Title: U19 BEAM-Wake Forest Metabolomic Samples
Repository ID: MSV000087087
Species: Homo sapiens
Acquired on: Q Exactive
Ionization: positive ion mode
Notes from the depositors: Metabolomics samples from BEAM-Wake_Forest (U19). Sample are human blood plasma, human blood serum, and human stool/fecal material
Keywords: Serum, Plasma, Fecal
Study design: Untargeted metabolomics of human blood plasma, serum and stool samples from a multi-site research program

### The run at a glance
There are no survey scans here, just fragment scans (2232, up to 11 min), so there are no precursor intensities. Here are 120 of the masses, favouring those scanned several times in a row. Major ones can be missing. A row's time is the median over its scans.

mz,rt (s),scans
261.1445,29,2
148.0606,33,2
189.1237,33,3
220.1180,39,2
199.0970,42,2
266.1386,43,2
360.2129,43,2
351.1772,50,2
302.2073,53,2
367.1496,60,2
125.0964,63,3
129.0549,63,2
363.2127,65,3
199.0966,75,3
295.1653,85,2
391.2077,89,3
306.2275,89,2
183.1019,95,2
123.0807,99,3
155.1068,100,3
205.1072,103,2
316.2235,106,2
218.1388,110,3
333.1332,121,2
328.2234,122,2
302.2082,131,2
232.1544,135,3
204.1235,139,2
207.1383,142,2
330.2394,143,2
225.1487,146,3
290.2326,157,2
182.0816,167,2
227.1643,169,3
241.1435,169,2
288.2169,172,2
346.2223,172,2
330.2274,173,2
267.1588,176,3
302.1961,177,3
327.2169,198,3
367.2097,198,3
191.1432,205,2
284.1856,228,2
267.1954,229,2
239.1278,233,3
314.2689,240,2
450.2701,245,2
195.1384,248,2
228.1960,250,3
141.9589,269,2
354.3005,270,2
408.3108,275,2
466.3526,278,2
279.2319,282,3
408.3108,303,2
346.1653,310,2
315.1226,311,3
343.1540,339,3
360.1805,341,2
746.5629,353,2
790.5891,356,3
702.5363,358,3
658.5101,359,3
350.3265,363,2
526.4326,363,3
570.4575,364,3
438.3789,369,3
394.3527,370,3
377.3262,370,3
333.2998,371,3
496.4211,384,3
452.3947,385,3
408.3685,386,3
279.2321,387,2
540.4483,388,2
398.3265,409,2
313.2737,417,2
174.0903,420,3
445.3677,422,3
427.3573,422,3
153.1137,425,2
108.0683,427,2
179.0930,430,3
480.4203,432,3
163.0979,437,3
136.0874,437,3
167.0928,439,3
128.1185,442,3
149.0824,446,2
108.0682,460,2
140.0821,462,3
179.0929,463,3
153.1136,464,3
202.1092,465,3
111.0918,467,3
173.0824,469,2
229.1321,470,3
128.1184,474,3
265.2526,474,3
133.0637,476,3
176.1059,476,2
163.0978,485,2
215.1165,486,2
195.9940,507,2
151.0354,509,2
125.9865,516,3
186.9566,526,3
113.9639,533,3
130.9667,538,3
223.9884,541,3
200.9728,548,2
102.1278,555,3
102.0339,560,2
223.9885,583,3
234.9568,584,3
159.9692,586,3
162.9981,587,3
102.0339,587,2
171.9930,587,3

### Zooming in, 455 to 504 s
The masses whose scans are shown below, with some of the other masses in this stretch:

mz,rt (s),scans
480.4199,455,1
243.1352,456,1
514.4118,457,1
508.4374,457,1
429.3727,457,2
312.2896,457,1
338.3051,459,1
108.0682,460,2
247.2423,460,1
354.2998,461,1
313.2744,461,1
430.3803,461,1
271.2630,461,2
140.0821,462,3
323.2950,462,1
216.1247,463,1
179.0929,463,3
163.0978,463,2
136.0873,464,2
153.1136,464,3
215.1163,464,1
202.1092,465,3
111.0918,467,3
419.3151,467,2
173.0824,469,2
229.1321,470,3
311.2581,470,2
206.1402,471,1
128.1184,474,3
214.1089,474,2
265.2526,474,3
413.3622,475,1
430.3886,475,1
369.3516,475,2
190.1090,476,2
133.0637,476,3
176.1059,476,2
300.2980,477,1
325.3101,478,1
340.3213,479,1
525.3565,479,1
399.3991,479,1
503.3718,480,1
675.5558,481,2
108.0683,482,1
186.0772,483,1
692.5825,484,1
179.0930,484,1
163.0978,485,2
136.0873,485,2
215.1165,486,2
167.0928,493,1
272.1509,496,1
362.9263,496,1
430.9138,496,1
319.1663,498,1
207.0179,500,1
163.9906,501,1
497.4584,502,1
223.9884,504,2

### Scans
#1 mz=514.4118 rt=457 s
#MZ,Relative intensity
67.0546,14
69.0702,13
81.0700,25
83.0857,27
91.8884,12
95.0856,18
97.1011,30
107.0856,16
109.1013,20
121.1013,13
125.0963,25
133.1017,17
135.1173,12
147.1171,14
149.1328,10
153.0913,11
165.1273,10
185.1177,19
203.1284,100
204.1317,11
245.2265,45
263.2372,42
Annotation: Ion C29H56NO6+, likely [M+NH4]+ of C29H52O6; structure open. (p = 0.95). Class: Fatty Acyls.
Peak formulas, by exact mass:
  m/z 67.0546 C5H7+
  m/z 69.0702 C5H9+
  m/z 81.0700 C6H9+
  m/z 83.0857 C6H11+
  m/z 95.0856 C7H11+
  m/z 97.1011 C7H13+
  m/z 107.0856 C8H11+
  m/z 109.1013 C8H13+
  m/z 121.1013 C9H13+
  m/z 125.0963 C8H13O+
  m/z 133.1017 C10H13+
  m/z 135.1173 C10H15+
  m/z 147.1171 C11H15+
  m/z 149.1328 C11H17+
  m/z 153.0913 C9H13O2+
  m/z 165.1273 C11H17O+
  m/z 185.1177 C10H17O3+
  m/z 203.1284 C10H19O4+
  m/z 245.2265 C18H29+
  m/z 263.2372 C18H31O+

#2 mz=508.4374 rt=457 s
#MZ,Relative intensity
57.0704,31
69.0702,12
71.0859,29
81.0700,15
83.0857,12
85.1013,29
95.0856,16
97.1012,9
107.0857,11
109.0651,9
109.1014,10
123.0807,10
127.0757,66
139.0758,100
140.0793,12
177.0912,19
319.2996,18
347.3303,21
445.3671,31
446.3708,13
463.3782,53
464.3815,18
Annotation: The ion is C31H58NO4+. (p = 0.98).
Peak formulas, by exact mass:
  m/z 57.0704 C4H9+
  m/z 69.0702 C5H9+
  m/z 71.0859 C5H11+
  m/z 81.0700 C6H9+
  m/z 83.0857 C6H11+
  m/z 85.1013 C6H13+
  m/z 95.0856 C7H11+
  m/z 97.1012 C7H13+
  m/z 107.0857 C8H11+
  m/z 109.0651 C7H9O+
  m/z 109.1014 C8H13+
  m/z 123.0807 C8H11O+
  m/z 127.0757 C7H11O2+
  m/z 139.0758 C8H11O2+
  m/z 177.0912 C11H13O2+
  m/z 319.2996 C22H39O+ (C9H19NO3 lost)
  m/z 347.3303 C24H43O+ (C7H15NO3 lost)
  m/z 445.3671 C29H49O3+
  m/z 463.3782 C29H51O4+ (C2H7N lost)

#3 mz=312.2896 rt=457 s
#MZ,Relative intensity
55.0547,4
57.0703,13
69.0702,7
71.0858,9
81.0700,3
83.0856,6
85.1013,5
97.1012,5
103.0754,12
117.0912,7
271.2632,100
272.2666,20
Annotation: Tentative composition C19H38NO2+. (p = 0.70).
Peak formulas, by exact mass:
  m/z 57.0703 C4H9+
  m/z 69.0702 C5H9+
  m/z 71.0858 C5H11+
  m/z 83.0856 C6H11+
  m/z 85.1013 C6H13+
  m/z 97.1012 C7H13+
  m/z 103.0754 C5H11O2+
  m/z 117.0912 C6H13O2+ (C13H25N lost)
  m/z 271.2632 C17H35O2+ (C2H3N lost)

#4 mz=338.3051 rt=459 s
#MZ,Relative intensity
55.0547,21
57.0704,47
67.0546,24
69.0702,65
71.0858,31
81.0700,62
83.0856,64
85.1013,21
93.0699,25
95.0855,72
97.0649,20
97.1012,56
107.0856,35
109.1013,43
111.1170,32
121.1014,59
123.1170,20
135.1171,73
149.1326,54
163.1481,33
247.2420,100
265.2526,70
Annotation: The ion is C21H40NO2+. (p = 0.92).
Peak formulas, by exact mass:
  m/z 55.0547 C4H7+
  m/z 57.0704 C4H9+
  m/z 67.0546 C5H7+
  m/z 69.0702 C5H9+
  m/z 71.0858 C5H11+
  m/z 81.0700 C6H9+
  m/z 83.0856 C6H11+
  m/z 85.1013 C6H13+
  m/z 93.0699 C7H9+
  m/z 95.0855 C7H11+
  m/z 97.0649 C6H9O+
  m/z 97.1012 C7H13+
  m/z 107.0856 C8H11+
  m/z 109.1013 C8H13+
  m/z 111.1170 C8H15+
  m/z 121.1014 C9H13+
  m/z 123.1170 C9H15+
  m/z 135.1171 C10H15+
  m/z 149.1326 C11H17+ (C10H23NO2 lost)
  m/z 163.1481 C12H19+ (C9H21NO2 lost)
  m/z 247.2420 C18H31+ (C3H9NO2 lost)
  m/z 265.2526 C18H33O+ (C3H7NO lost)

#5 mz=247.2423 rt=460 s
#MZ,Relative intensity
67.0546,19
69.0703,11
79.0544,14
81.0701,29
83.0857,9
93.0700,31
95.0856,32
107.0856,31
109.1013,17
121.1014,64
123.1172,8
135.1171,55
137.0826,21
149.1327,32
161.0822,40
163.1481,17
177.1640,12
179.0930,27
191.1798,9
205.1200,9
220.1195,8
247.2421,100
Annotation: The ion is C18H31+. (p = 1.00).
Peak formulas, by exact mass:
  m/z 67.0546 C5H7+ (C13H24 lost)
  m/z 69.0703 C5H9+ (C13H22 lost)
  m/z 79.0544 C6H7+ (C12H24 lost)
  m/z 81.0701 C6H9+ (C12H22 lost)
  m/z 83.0857 C6H11+ (C12H20 lost)
  m/z 93.0700 C7H9+ (C11H22 lost)
  m/z 95.0856 C7H11+ (C11H20 lost)
  m/z 107.0856 C8H11+ (C10H20 lost)
  m/z 109.1013 C8H13+ (C10H18 lost)
  m/z 121.1014 C9H13+ (C9H18 lost)
  m/z 123.1172 C9H15+ (C9H16 lost)
  m/z 135.1171 C10H15+ (C8H16 lost)
  m/z 149.1327 C11H17+ (C7H14 lost)
  m/z 163.1481 C12H19+ (C6H12 lost)
  m/z 177.1640 C13H21+ (C5H10 lost)
  m/z 191.1798 C14H23+ (C4H8 lost)
  m/z 247.2421 C18H31+ (precursor)

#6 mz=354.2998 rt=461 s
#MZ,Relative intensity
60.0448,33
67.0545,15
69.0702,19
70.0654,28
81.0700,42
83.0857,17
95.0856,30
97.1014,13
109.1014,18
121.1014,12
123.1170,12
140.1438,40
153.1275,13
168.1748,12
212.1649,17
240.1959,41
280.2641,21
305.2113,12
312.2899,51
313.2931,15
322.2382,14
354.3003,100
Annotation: The ion is C21H40NO3+. (p = 0.98).
Peak formulas, by exact mass:
  m/z 60.0448 C2H6NO+
  m/z 67.0545 C5H7+
  m/z 69.0702 C5H9+
  m/z 70.0654 C4H8N+
  m/z 81.0700 C6H9+
  m/z 83.0857 C6H11+
  m/z 95.0856 C7H11+
  m/z 97.1014 C7H13+
  m/z 109.1014 C8H13+
  m/z 121.1014 C9H13+
  m/z 123.1170 C9H15+
  m/z 140.1438 C9H18N+
  m/z 153.1275 C10H17O+
  m/z 168.1748 C11H22N+ (C10H18O3 lost)
  m/z 212.1649 C12H22NO2+ (C9H18O lost)
  m/z 240.1959 C14H26NO2+ (C7H14O lost)
  m/z 280.2641 C18H34NO+ (C3H6O2 lost)
  m/z 312.2899 C19H38NO2+ (C2H2O lost)
  m/z 354.3003 C21H40NO3+ (precursor)

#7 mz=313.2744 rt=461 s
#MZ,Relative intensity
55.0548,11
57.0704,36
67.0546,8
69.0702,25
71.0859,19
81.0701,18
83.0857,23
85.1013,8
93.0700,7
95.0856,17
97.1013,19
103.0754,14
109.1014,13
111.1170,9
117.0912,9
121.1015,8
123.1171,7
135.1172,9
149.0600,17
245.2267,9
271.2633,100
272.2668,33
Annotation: Tentative composition C19H37O3+. (p = 0.69).
Peak formulas, by exact mass:
  m/z 55.0548 C4H7+
  m/z 57.0704 C4H9+
  m/z 67.0546 C5H7+
  m/z 69.0702 C5H9+
  m/z 71.0859 C5H11+
  m/z 81.0701 C6H9+
  m/z 83.0857 C6H11+
  m/z 85.1013 C6H13+
  m/z 93.0700 C7H9+
  m/z 95.0856 C7H11+
  m/z 97.1013 C7H13+
  m/z 103.0754 C5H11O2+
  m/z 109.1014 C8H13+
  m/z 111.1170 C8H15+
  m/z 117.0912 C6H13O2+ (C13H24O lost)
  m/z 121.1015 C9H13+
  m/z 123.1171 C9H15+ (C10H22O3 lost)
  m/z 135.1172 C10H15+
  m/z 245.2267 C18H29+
  m/z 271.2633 C17H35O2+ (C2H2O lost)

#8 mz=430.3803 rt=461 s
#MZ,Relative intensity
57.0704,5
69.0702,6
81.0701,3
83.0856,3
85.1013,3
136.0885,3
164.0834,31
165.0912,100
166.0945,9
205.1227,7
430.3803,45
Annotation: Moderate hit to alpha-Tocopherol, Cc1c(C)c2c(c(C)c1O)CCC(C)(CCCC(C)CCCC(C)CCCC(C)C)O2; C29H50O2 as [M]+. The formula is firmer than the structure. Chain, branch and double-bond positions are not determined. Belongs to Prenol lipids.
Peak formulas, by exact mass:
  m/z 165.0912 C10H13O2+
  m/z 205.1227 C13H17O2+
  m/z 430.3803 C29H50O2+ (precursor)

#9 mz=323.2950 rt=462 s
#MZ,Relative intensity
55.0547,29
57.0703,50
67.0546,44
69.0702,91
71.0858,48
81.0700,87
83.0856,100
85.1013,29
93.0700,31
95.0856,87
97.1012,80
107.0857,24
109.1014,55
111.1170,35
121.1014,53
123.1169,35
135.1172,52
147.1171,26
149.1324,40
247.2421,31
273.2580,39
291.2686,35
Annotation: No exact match. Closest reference: FA 18:1;O methyl ester ([M+H-H2O]+ 295.2632), shifted by +28.0313 (+C2H4). Ion formula C21H39O2+. Probably C2H4 more (chain two carbons longer, or two methyls); the site is not known. The link is tentative.
Peak formulas, by exact mass:
  m/z 55.0547 C4H7+
  m/z 57.0703 C4H9+
  m/z 67.0546 C5H7+
  m/z 69.0702 C5H9+
  m/z 71.0858 C5H11+
  m/z 81.0700 C6H9+
  m/z 83.0856 C6H11+
  m/z 85.1013 C6H13+
  m/z 93.0700 C7H9+
  m/z 95.0856 C7H11+
  m/z 97.1012 C7H13+
  m/z 107.0857 C8H11+
  m/z 109.1014 C8H13+
  m/z 111.1170 C8H15+
  m/z 121.1014 C9H13+
  m/z 123.1169 C9H15+
  m/z 135.1172 C10H15+ (C11H24O2 lost)
  m/z 147.1171 C11H15+
  m/z 149.1324 C11H17+ (C10H22O2 lost)
  m/z 273.2580 C20H33+
  m/z 291.2686 C20H35O+ (CH4O lost)

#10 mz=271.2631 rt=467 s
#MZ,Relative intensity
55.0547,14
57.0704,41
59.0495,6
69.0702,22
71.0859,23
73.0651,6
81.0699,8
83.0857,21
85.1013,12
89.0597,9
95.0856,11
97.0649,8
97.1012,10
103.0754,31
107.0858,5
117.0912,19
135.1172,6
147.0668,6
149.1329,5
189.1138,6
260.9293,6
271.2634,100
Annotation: Ion C17H35O2+, likely [M+H]+ of C17H34O2; structure open. (p = 0.96). Class: Fatty Acyls.
Possible structures for C17H34O2 [M+H]+ (probability):
  37% Methyl hexadecanoate, CCCCCCCCCCCCCCCC(=O)OC
  63% other
Peak formulas, by exact mass:
  m/z 55.0547 C4H7+
  m/z 57.0704 C4H9+
  m/z 59.0495 C3H7O+
  m/z 69.0702 C5H9+
  m/z 71.0859 C5H11+
  m/z 73.0651 C4H9O+ (C13H26O lost)
  m/z 81.0699 C6H9+
  m/z 83.0857 C6H11+ (C11H24O2 lost)
  m/z 85.1013 C6H13+ (C11H22O2 lost)
  m/z 95.0856 C7H11+
  m/z 97.0649 C6H9O+
  m/z 97.1012 C7H13+ (C10H22O2 lost)
  m/z 103.0754 C5H11O2+ (C12H24 lost)
  m/z 107.0858 C8H11+
  m/z 117.0912 C6H13O2+ (C11H22 lost)
  m/z 135.1172 C10H15+
  m/z 149.1329 C11H17+
  m/z 271.2634 C17H35O2+ (precursor)

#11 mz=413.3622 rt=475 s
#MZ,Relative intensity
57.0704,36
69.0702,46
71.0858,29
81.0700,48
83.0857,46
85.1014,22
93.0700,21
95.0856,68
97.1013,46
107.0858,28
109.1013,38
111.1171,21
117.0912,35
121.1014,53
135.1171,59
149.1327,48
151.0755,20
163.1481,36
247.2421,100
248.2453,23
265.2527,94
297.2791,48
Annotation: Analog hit: MG 18:1 | [M+H]+ | delta +56.0626 | +C4H8. Likely C25H48O4, observed as [M+H]+. Likely change: C4H8 more (longer chain). The scaffold is a hypothesis.
Peak formulas, by exact mass:
  m/z 57.0704 C4H9+
  m/z 69.0702 C5H9+
  m/z 71.0858 C5H11+
  m/z 81.0700 C6H9+
  m/z 83.0857 C6H11+
  m/z 85.1014 C6H13+
  m/z 93.0700 C7H9+
  m/z 95.0856 C7H11+
  m/z 97.1013 C7H13+
  m/z 107.0858 C8H11+
  m/z 109.1013 C8H13+
  m/z 111.1171 C8H15+
  m/z 121.1014 C9H13+
  m/z 135.1171 C10H15+
  m/z 149.1327 C11H17+
  m/z 151.0755 C9H11O2+
  m/z 163.1481 C12H19+
  m/z 265.2527 C18H33O+ (C7H16O3 lost)

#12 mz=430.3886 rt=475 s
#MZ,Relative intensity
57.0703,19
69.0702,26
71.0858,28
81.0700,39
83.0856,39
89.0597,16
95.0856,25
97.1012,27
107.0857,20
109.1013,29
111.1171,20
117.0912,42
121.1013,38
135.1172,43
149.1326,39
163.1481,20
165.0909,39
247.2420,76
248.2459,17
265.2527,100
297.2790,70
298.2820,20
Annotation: Elutes with scan 11, and together they fit one molecule, C25H48O4, as [M+H]+ there and [M+NH4]+ here. So this ion is probably C25H52NO4+.
Peak formulas, by exact mass:
  m/z 57.0703 C4H9+
  m/z 69.0702 C5H9+
  m/z 71.0858 C5H11+
  m/z 81.0700 C6H9+
  m/z 83.0856 C6H11+
  m/z 95.0856 C7H11+
  m/z 97.1012 C7H13+
  m/z 107.0857 C8H11+
  m/z 109.1013 C8H13+
  m/z 111.1171 C8H15+
  m/z 117.0912 C6H13O2+
  m/z 121.1013 C9H13+
  m/z 135.1172 C10H15+
  m/z 149.1326 C11H17+
  m/z 163.1481 C12H19+
  m/z 165.0909 C10H13O2+
  m/z 297.2790 C19H37O2+ (C6H15NO2 lost)

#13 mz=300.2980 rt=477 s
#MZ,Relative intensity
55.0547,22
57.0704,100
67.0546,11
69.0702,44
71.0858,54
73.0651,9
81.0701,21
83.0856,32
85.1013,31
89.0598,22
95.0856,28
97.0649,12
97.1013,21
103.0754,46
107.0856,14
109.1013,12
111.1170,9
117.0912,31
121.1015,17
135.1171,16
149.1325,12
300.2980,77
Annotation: Ion C19H39O2+, likely [M+H]+ of C19H38O2; structure open. What was isolated is the M+1 isotope of that ion. (p = 0.92)

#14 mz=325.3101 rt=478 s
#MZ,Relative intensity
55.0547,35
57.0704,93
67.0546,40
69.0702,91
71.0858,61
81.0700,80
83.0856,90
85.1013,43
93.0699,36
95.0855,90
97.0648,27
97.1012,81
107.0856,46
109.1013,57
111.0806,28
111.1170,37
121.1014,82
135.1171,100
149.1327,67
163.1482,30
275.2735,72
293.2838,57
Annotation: The ion is C21H41O2+. (p = 0.95). Class: Fatty Acyls.
Peak formulas, by exact mass:
  m/z 55.0547 C4H7+
  m/z 57.0704 C4H9+
  m/z 67.0546 C5H7+
  m/z 69.0702 C5H9+
  m/z 71.0858 C5H11+
  m/z 81.0700 C6H9+
  m/z 83.0856 C6H11+
  m/z 85.1013 C6H13+
  m/z 93.0699 C7H9+
  m/z 95.0855 C7H11+
  m/z 97.0648 C6H9O+
  m/z 97.1012 C7H13+
  m/z 107.0856 C8H11+
  m/z 109.1013 C8H13+
  m/z 111.0806 C7H11O+
  m/z 111.1170 C8H15+
  m/z 121.1014 C9H13+
  m/z 135.1171 C10H15+
  m/z 149.1327 C11H17+
  m/z 163.1482 C12H19+
  m/z 275.2735 C20H35+
  m/z 293.2838 C20H37O+ (CH4O lost)

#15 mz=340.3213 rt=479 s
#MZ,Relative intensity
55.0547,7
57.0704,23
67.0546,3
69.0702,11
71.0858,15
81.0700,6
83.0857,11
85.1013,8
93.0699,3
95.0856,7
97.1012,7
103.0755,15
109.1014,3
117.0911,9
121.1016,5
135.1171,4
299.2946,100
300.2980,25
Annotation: Tentative composition C21H42NO2+. This ion alone may not settle the call. (p = 0.77).
Peak formulas, by exact mass:
  m/z 55.0547 C4H7+
  m/z 57.0704 C4H9+
  m/z 69.0702 C5H9+
  m/z 71.0858 C5H11+
  m/z 81.0700 C6H9+
  m/z 83.0857 C6H11+
  m/z 85.1013 C6H13+
  m/z 95.0856 C7H11+
  m/z 97.1012 C7H13+
  m/z 103.0755 C5H11O2+
  m/z 117.0911 C6H13O2+
  m/z 121.1016 C9H13+
  m/z 299.2946 C19H39O2+ (C2H3N lost)

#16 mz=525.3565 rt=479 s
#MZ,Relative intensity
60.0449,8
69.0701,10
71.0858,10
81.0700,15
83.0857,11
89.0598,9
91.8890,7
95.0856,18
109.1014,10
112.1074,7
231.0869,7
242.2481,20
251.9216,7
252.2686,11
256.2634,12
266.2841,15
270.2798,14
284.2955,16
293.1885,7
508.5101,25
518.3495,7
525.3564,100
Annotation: Tentative composition C31H50NaO5+. This ion alone may not settle the call.

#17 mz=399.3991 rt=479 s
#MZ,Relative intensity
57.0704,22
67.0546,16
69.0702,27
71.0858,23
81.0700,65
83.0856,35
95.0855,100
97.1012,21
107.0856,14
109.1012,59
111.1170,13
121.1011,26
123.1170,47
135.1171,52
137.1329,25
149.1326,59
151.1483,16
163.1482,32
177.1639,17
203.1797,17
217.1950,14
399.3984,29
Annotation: The ion is C29H51+. (p = 0.92). Class: Steroids and steroid derivatives.
Peak formulas, by exact mass:
  m/z 57.0704 C4H9+
  m/z 67.0546 C5H7+
  m/z 69.0702 C5H9+
  m/z 71.0858 C5H11+
  m/z 81.0700 C6H9+
  m/z 83.0856 C6H11+
  m/z 95.0855 C7H11+
  m/z 97.1012 C7H13+
  m/z 107.0856 C8H11+
  m/z 109.1012 C8H13+
  m/z 111.1170 C8H15+
  m/z 121.1011 C9H13+
  m/z 123.1170 C9H15+
  m/z 135.1171 C10H15+
  m/z 137.1329 C10H17+
  m/z 149.1326 C11H17+
  m/z 151.1483 C11H19+
  m/z 163.1482 C12H19+
  m/z 177.1639 C13H21+
  m/z 203.1797 C15H23+ (C14H28 lost)
  m/z 217.1950 C16H25+ (C13H26 lost)
  m/z 399.3984 C29H51+ (precursor)

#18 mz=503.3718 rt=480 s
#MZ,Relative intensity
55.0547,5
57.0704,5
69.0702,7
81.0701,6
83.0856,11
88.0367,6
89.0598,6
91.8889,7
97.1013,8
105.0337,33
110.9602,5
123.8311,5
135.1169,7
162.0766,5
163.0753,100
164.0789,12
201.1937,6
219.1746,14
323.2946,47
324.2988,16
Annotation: Tentative composition C31H51O5+. This ion alone may not settle the call. (p = 0.61).
Peak formulas, by exact mass:
  m/z 55.0547 C4H7+
  m/z 57.0704 C4H9+
  m/z 69.0702 C5H9+
  m/z 81.0701 C6H9+
  m/z 83.0856 C6H11+
  m/z 97.1013 C7H13+
  m/z 105.0337 C7H5O+
  m/z 135.1169 C10H15+
  m/z 163.0753 C10H11O2+
  m/z 219.1746 C15H23O+
  m/z 323.2946 C21H39O2+ (C10H12O3 lost)

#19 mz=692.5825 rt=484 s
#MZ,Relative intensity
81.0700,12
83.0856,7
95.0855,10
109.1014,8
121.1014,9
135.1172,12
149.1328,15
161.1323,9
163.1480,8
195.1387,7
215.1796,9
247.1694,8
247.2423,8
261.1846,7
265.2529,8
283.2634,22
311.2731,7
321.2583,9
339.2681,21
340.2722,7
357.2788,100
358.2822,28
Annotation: Ion C42H78NO6+, likely [M+NH4]+ of C42H74O6; structure open. (p = 0.77).
Possible structures for C42H74O6 [M+NH4]+ (probability):
  5% CCCCCCC(O)CCCCCCCCCCC(=O)OC1CCC2(C)C(C1)CC(O)C1C2CCC2(C)C(C(C)CCC(=O)O)CCC12 (in silico)
  5% CCCCCCC(O)CCCCCCCCCCC(=O)OC1CCC2(C)C(CCC3C2CC(O)C2(C)C(C(C)CCC(=O)O)CCC32)C1 (in silico)
  90% other
Peak formulas, by exact mass:
  m/z 81.0700 C6H9+
  m/z 83.0856 C6H11+
  m/z 95.0855 C7H11+
  m/z 109.1014 C8H13+
  m/z 121.1014 C9H13+
  m/z 135.1172 C10H15+
  m/z 149.1328 C11H17+
  m/z 161.1323 C12H17+
  m/z 163.1480 C12H19+
  m/z 195.1387 C12H19O2+
  m/z 215.1796 C16H23+
  m/z 247.1694 C16H23O2+
  m/z 247.2423 C18H31+
  m/z 261.1846 C17H25O2+
  m/z 265.2529 C18H33O+
  m/z 283.2634 C18H35O2+
  m/z 311.2731 C23H35+
  m/z 321.2583 C24H33+
  m/z 339.2681 C24H35O+
  m/z 357.2788 C24H37O2+

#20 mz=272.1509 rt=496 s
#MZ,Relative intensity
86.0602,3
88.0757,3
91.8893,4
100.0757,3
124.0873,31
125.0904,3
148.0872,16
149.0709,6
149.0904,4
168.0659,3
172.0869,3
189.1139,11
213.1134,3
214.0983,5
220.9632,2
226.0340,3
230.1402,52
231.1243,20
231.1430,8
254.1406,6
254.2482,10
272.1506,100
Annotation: Level 4: C14H17N5O | [M+H]+.
Peak formulas, by exact mass:
  m/z 86.0602 C4H8NO+ (C10H10N4 lost)
  m/z 88.0757 C4H10NO+ (C10H8N4 lost)
  m/z 100.0757 C5H10NO+ (C9H8N4 lost)
  m/z 124.0873 C6H10N3+ (C8H8N2O lost)
  m/z 148.0872 C8H10N3+ (C6H8N2O lost)
  m/z 149.0709 C8H9N2O+ (C6H9N3 lost)
  m/z 172.0869 C10H10N3+ (C4H8N2O lost)
  m/z 189.1139 C10H13N4+ (C4H5NO lost)
  m/z 213.1134 C12H13N4+ (C2H5NO lost)
  m/z 214.0983 C12H12N3O+ (C2H6N2 lost)
  m/z 230.1402 C12H16N5+ (C2H2O lost)
  m/z 231.1243 C12H15N4O+ (C2H3N lost)
  m/z 254.1406 C14H16N5+ (H2O lost)
  m/z 272.1506 C14H18N5O+ (precursor)

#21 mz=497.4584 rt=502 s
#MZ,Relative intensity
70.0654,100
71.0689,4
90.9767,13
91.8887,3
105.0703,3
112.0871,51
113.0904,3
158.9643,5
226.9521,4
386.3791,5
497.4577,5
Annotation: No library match. Formula: undetermined. Fragments with one fitting formula: 112.0871 C5H10N3+, 70.0654 C4H8N+.

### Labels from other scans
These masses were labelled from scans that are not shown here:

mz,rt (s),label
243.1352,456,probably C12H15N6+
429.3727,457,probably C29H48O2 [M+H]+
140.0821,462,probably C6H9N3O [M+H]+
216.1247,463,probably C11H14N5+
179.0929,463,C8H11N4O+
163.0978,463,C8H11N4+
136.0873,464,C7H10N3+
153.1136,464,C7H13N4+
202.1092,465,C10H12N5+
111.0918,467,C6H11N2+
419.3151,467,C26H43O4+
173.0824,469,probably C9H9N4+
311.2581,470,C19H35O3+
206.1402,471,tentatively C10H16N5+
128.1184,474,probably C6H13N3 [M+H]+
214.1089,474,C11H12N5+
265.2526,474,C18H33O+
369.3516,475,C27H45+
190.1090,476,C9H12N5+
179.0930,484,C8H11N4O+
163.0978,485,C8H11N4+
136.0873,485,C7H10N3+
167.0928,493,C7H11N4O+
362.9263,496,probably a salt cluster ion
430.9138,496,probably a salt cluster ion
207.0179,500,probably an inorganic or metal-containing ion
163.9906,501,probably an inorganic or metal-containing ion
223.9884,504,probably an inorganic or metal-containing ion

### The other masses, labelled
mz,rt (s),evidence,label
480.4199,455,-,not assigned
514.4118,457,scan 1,probably C29H52O6 [M+NH4]+
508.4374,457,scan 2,C31H58NO4+
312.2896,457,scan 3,tentatively C19H38NO2+
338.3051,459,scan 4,C21H40NO2+
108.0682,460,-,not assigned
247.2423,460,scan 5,C18H31+
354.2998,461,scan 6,C21H40NO3+
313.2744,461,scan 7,tentatively C19H37O3+
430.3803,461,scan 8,"tentatively alpha-Tocopherol or an isomer, C29H50O2 [M]+"
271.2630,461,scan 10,probably C17H34O2 [M+H]+
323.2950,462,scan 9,C21H39O2+
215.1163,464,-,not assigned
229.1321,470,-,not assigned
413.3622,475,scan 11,probably C25H48O4 [M+H]+
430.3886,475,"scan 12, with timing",probably [M+NH4]+ of the molecule that gives 413.3622 (C25H48O4)
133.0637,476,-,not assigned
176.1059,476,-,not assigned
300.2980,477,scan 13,perhaps an isotope peak of C19H39O2+
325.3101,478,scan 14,C21H41O2+
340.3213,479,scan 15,tentatively C21H42NO2+
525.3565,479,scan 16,tentatively C31H50NaO5+
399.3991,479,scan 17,C29H51+
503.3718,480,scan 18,tentatively C31H51O5+
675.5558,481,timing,probably [M+H]+ of the molecule that gives 692.5825 (C42H74O6)
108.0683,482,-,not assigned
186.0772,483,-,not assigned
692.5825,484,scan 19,probably C42H74O6 [M+NH4]+
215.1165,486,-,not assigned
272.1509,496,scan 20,probably C14H17N5O [M+H]+
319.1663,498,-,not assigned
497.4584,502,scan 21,not assigned

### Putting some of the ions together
- At 475 s, 2 masses probably come from one molecule, C25H48O4: 413.3622 [M+H]+ and 430.3886 [M+NH4]+.
- At 484 s, 2 masses probably come from one molecule, C42H74O6: 692.5825 [M+NH4]+ and 675.5558 [M+H]+.